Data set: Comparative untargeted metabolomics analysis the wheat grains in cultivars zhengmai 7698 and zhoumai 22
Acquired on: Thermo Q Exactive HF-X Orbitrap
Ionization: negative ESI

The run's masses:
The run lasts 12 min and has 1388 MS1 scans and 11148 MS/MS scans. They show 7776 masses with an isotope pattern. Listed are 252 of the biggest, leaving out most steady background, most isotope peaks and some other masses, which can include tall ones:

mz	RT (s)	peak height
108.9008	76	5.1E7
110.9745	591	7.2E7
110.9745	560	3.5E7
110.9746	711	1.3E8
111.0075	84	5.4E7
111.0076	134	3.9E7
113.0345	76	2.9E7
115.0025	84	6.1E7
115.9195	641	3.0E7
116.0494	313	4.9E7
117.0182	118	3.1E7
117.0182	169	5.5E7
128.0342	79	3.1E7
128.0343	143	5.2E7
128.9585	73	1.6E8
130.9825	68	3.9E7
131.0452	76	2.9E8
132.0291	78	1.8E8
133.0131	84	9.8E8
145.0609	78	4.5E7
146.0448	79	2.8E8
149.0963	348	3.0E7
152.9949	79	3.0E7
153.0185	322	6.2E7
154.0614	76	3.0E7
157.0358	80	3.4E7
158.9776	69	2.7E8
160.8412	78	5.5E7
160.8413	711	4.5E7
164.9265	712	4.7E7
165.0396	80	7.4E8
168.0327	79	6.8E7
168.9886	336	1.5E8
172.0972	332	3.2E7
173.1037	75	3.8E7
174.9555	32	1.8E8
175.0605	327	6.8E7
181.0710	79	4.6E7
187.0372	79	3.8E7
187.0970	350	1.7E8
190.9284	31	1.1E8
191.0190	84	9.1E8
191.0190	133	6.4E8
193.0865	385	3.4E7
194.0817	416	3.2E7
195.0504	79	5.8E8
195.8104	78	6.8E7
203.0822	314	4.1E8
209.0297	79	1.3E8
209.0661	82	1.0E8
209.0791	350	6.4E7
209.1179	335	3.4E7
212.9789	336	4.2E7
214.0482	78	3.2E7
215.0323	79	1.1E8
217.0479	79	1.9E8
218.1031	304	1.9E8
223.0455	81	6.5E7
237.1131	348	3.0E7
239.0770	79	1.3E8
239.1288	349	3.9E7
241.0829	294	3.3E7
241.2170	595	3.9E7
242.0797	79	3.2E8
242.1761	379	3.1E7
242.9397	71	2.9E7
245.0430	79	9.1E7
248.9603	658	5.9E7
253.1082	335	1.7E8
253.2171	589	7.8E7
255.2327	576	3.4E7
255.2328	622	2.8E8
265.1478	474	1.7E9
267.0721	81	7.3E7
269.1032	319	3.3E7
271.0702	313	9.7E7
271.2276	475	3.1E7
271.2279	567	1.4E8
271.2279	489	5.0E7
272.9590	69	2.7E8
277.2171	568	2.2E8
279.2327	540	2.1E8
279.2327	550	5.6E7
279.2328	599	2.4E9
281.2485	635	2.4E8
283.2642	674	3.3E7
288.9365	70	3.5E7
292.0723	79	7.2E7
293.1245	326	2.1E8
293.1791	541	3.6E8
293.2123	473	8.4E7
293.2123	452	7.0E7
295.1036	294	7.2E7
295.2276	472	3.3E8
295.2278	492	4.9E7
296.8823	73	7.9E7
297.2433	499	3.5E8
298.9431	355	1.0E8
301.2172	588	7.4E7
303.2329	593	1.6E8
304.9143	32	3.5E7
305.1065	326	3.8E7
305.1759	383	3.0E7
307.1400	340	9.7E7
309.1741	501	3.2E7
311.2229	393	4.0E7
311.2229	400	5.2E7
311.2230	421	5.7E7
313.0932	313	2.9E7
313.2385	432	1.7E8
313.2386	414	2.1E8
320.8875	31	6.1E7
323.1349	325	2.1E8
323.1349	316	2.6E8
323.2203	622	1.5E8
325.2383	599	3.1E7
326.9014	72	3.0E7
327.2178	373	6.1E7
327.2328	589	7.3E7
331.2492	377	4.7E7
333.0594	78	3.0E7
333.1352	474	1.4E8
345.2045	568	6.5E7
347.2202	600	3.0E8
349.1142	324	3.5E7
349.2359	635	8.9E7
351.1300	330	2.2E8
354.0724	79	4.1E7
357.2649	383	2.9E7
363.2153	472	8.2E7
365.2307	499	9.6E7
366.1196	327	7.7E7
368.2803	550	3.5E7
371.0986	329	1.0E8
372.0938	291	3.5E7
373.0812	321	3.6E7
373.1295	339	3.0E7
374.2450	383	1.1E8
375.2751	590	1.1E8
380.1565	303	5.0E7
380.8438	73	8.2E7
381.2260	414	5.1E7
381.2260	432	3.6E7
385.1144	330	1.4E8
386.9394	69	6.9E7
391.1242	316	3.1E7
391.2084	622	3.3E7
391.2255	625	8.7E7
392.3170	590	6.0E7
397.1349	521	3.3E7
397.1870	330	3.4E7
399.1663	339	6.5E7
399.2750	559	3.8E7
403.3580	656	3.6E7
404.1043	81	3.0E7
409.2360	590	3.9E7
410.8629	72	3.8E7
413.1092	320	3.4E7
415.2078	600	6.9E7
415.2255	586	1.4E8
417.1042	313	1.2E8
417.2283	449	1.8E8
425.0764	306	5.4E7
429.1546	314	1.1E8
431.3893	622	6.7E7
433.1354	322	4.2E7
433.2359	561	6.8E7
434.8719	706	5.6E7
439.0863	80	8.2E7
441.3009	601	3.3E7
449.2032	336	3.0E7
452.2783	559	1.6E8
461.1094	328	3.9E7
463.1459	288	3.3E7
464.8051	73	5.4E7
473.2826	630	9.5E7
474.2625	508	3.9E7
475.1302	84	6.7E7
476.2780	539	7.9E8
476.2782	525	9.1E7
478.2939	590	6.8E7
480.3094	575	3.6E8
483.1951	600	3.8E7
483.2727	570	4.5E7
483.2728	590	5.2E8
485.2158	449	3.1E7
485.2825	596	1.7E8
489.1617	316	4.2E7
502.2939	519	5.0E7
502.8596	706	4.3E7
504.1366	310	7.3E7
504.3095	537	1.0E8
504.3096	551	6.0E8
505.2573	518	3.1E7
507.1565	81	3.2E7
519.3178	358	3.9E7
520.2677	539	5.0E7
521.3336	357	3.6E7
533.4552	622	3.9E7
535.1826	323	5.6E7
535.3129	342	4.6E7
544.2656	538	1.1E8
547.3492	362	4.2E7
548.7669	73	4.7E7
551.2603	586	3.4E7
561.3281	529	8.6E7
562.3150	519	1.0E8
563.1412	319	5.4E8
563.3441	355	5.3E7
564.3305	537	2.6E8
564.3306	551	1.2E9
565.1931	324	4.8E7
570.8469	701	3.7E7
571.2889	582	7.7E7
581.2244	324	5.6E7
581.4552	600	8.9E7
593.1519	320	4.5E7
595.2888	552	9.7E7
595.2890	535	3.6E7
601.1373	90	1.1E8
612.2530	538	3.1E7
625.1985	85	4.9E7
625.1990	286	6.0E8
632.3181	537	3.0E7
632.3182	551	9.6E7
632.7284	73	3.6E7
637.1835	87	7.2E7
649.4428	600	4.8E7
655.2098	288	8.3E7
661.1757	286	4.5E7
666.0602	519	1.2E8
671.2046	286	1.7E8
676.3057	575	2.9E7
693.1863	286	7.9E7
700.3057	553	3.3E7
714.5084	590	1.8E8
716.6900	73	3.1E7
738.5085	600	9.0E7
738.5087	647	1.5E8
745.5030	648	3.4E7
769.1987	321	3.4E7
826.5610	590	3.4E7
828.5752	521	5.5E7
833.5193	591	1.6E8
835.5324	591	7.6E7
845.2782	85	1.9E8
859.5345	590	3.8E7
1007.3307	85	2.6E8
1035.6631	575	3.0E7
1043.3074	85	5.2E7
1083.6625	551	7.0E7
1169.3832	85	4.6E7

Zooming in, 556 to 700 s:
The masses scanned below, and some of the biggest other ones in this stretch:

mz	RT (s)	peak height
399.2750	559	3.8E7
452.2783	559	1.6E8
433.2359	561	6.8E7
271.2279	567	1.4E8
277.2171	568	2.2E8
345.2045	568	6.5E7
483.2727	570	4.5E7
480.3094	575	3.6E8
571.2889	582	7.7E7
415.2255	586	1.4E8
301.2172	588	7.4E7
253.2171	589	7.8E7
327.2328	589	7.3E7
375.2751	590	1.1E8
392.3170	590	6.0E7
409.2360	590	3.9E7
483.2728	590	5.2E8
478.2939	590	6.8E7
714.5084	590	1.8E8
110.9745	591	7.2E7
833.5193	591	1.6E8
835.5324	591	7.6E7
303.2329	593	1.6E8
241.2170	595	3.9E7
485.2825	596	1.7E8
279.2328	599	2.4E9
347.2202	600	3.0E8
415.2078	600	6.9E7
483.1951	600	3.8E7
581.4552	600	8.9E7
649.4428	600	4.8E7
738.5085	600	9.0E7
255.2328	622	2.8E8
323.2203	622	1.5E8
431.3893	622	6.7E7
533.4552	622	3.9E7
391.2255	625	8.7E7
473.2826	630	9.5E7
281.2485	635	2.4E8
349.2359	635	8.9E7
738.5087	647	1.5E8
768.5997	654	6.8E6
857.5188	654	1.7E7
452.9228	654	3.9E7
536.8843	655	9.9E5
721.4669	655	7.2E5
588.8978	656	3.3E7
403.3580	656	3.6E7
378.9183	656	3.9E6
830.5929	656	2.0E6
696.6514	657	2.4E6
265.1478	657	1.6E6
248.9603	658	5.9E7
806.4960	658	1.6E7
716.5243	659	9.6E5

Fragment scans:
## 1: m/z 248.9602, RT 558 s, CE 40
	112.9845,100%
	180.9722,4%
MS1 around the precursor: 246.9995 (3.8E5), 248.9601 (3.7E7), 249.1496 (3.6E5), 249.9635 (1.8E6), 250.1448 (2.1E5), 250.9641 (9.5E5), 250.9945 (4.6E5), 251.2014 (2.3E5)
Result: Reads as salt cluster ion (C4O4F6Na-).

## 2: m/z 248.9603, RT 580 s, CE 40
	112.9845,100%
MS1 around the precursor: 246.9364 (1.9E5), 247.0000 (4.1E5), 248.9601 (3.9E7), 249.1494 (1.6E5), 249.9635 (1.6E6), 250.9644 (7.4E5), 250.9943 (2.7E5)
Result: The ion is C10H2O6P-. May be an in-source fragment. Much of the strong signal is not assigned to this ion.

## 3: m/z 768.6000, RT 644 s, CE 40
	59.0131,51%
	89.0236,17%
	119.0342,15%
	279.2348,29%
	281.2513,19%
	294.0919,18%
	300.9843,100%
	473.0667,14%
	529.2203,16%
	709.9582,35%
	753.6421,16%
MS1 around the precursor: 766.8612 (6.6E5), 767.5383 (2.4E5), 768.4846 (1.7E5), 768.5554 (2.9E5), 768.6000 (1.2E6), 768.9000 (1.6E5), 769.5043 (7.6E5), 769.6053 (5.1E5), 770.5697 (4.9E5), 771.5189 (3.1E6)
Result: Best ion formula, uncertain: C44H82NO9-.

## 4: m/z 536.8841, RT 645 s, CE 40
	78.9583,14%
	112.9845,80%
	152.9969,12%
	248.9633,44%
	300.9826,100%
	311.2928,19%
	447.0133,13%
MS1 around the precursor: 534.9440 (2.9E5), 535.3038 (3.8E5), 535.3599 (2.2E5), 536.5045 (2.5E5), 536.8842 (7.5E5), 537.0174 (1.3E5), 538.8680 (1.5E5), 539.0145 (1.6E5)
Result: Reads as inorganic or metal-containing ion.

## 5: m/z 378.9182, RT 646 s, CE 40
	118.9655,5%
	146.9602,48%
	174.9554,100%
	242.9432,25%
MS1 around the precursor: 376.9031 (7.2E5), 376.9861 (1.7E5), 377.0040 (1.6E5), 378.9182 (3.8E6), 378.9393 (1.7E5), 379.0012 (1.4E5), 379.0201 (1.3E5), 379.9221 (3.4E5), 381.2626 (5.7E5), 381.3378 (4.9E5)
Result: Reads as inorganic or metal-containing ion.

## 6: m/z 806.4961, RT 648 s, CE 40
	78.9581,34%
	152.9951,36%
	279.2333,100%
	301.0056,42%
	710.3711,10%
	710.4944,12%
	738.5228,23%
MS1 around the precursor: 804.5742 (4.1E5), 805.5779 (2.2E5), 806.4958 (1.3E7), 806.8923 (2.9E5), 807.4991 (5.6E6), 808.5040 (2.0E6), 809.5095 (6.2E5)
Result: The ion is C42H74NNaO10P-. This ion alone may not settle the call.

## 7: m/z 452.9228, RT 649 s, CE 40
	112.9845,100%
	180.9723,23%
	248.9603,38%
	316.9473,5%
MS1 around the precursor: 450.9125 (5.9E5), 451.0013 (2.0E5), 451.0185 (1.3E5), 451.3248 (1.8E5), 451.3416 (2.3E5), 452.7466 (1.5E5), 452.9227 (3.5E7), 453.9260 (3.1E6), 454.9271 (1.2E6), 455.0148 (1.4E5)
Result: Reads as inorganic or metal-containing ion.

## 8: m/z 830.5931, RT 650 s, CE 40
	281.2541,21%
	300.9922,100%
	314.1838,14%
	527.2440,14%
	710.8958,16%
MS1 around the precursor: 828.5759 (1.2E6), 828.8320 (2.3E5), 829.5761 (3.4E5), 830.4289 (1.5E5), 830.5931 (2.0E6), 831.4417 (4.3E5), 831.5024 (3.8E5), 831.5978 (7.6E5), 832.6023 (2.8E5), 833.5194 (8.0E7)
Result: Best ion formula, uncertain: C45H85NO10P-.

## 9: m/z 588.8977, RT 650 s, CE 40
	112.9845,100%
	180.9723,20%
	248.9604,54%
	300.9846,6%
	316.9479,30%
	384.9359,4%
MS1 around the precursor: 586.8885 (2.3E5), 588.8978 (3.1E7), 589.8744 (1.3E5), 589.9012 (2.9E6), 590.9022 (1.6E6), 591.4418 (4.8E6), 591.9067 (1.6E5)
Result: Reads as inorganic or metal-containing ion.

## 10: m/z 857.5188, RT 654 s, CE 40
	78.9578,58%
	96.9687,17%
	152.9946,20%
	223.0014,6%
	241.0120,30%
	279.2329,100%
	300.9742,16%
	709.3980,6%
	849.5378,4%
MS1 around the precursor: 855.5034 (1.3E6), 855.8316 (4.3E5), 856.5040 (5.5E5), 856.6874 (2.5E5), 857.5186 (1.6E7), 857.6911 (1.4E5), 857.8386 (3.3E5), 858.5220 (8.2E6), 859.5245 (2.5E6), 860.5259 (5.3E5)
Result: The ion is C45H78O13P-.

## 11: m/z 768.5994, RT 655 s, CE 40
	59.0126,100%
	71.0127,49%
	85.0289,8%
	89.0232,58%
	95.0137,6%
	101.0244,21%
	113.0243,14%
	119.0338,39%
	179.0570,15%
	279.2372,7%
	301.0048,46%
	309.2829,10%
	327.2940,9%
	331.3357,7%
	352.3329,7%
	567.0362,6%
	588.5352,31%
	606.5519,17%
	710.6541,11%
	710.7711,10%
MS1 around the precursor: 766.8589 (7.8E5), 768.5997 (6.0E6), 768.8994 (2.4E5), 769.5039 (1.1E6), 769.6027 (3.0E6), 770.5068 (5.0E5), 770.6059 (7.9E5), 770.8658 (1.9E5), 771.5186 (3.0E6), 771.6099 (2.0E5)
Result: Likely the lipid HexCer 38:2;O3 (C44H83NO9, [M-H]-).

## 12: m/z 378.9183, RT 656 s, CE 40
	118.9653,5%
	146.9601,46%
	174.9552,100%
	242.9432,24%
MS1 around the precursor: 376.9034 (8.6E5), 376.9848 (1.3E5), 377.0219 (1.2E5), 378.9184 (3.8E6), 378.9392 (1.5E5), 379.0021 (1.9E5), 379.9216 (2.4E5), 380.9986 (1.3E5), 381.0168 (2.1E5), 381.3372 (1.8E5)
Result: Reads as inorganic or metal-containing ion.

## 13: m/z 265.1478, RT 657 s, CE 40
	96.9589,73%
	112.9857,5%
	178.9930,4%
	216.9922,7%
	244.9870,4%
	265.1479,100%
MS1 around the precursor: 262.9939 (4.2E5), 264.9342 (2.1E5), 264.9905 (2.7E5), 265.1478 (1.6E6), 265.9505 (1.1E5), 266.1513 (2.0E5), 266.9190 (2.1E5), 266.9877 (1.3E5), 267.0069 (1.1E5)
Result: Tentative formulas, best first: C12H25O4S-, score 0.31.

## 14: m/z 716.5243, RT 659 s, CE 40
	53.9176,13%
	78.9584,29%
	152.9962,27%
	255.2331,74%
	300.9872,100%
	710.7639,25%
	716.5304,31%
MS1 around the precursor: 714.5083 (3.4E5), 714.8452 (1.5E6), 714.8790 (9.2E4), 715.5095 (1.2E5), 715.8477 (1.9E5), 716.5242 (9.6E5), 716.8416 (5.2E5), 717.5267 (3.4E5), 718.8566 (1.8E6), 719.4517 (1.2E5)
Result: Best ion formula, uncertain: C39H75NO8P-. A better scan would help confirm this.

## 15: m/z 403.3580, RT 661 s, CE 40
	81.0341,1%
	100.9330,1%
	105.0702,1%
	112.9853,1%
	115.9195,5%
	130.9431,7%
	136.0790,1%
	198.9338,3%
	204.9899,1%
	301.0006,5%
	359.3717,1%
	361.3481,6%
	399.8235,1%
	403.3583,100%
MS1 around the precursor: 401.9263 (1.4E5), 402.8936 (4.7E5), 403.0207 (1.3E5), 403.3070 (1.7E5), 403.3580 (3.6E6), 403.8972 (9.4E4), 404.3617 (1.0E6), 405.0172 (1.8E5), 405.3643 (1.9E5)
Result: No annotation.

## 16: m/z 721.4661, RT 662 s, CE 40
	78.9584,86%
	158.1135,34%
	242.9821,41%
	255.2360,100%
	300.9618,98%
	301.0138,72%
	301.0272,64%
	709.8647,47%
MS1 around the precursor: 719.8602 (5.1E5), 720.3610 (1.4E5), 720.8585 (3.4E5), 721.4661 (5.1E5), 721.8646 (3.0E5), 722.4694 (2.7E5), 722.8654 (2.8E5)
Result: Best ion formula, uncertain: C37H70O11P-. Much of the strong signal is not assigned to this ion. The spectrum may be mixed.

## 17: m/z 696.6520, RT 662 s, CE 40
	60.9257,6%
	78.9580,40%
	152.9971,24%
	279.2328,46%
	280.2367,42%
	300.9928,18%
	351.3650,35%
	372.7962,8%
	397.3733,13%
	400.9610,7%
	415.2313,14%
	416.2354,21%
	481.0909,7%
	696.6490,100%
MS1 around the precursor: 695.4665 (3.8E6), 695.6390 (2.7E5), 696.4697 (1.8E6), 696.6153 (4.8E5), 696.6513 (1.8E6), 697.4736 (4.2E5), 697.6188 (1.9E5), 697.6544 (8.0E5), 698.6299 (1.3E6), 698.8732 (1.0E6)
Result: Best ion formula, uncertain: C43H86NO5-. A better scan would help confirm this. The spectrum may be mixed.

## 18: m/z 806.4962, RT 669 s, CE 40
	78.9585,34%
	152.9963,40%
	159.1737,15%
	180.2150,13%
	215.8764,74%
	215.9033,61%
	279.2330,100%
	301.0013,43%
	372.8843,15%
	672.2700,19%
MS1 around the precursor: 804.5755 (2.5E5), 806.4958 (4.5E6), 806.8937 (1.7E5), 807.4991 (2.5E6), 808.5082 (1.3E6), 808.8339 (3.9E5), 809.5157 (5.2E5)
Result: The ion is C42H74NNaO10P-. This ion alone may not settle the call.

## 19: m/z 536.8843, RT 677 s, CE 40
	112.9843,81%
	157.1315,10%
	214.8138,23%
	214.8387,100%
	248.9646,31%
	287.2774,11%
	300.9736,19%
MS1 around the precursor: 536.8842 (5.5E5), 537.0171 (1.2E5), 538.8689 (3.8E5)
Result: Reads as inorganic or metal-containing ion.

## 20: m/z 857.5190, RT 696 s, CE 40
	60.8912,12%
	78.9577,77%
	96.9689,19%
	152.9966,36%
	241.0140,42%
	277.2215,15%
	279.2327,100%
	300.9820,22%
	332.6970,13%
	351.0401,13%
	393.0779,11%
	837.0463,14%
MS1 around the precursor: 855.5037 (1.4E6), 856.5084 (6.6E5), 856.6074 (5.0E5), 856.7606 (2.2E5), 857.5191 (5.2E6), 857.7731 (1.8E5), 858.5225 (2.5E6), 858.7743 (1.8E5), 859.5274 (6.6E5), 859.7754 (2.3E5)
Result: Best ion formula, uncertain: C45H78O13P-. A better scan would help confirm this.

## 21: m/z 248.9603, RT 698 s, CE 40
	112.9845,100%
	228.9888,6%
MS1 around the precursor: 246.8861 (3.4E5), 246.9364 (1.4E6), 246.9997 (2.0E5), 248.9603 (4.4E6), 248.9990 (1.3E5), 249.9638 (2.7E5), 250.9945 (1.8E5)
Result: Reads as salt cluster ion (C4O4F6Na-).

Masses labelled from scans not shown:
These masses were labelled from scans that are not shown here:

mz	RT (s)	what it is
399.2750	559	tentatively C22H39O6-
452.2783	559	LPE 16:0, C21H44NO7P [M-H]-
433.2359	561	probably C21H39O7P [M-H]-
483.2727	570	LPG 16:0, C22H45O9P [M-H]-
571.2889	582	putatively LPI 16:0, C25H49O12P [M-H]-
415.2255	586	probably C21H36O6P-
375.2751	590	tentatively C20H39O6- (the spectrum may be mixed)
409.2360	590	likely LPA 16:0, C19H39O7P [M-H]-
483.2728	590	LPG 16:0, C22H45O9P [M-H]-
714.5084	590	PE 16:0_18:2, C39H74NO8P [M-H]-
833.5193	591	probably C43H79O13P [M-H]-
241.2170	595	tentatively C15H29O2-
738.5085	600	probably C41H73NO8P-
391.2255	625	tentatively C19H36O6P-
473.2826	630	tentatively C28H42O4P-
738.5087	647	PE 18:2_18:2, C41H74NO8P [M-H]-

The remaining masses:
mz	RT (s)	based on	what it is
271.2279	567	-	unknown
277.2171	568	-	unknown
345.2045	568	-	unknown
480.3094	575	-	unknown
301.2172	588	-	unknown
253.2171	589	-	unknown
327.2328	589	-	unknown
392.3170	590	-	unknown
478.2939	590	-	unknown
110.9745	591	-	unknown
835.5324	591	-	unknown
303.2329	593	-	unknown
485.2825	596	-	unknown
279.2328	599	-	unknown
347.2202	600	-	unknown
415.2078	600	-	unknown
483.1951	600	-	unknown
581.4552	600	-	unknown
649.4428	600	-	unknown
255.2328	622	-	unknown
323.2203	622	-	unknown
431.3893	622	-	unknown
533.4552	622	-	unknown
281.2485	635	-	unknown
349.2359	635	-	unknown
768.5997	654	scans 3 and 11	likely HexCer 38:2;O3, C44H83NO9 [M-H]-
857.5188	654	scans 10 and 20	C45H78O13P-
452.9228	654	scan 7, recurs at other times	probably an inorganic or metal-containing ion (perhaps background, or a peak's tail)
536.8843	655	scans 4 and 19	probably an inorganic or metal-containing ion
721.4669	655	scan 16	tentatively C37H70O11P- (the spectrum may be mixed)
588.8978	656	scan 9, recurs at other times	probably an inorganic or metal-containing ion (perhaps background, or a peak's tail)
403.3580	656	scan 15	unknown
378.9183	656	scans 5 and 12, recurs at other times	probably an inorganic or metal-containing ion (perhaps background, or a peak's tail)
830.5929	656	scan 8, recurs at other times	tentatively C45H85NO10P- (perhaps background, or a peak's tail)
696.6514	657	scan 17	tentatively C43H86NO5- (the spectrum may be mixed)
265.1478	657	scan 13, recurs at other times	unknown (perhaps background, or a peak's tail)
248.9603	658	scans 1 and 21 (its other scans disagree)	probably a salt cluster ion
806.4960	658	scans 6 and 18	probably C42H74NNaO10P-
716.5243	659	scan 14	tentatively C39H75NO8P-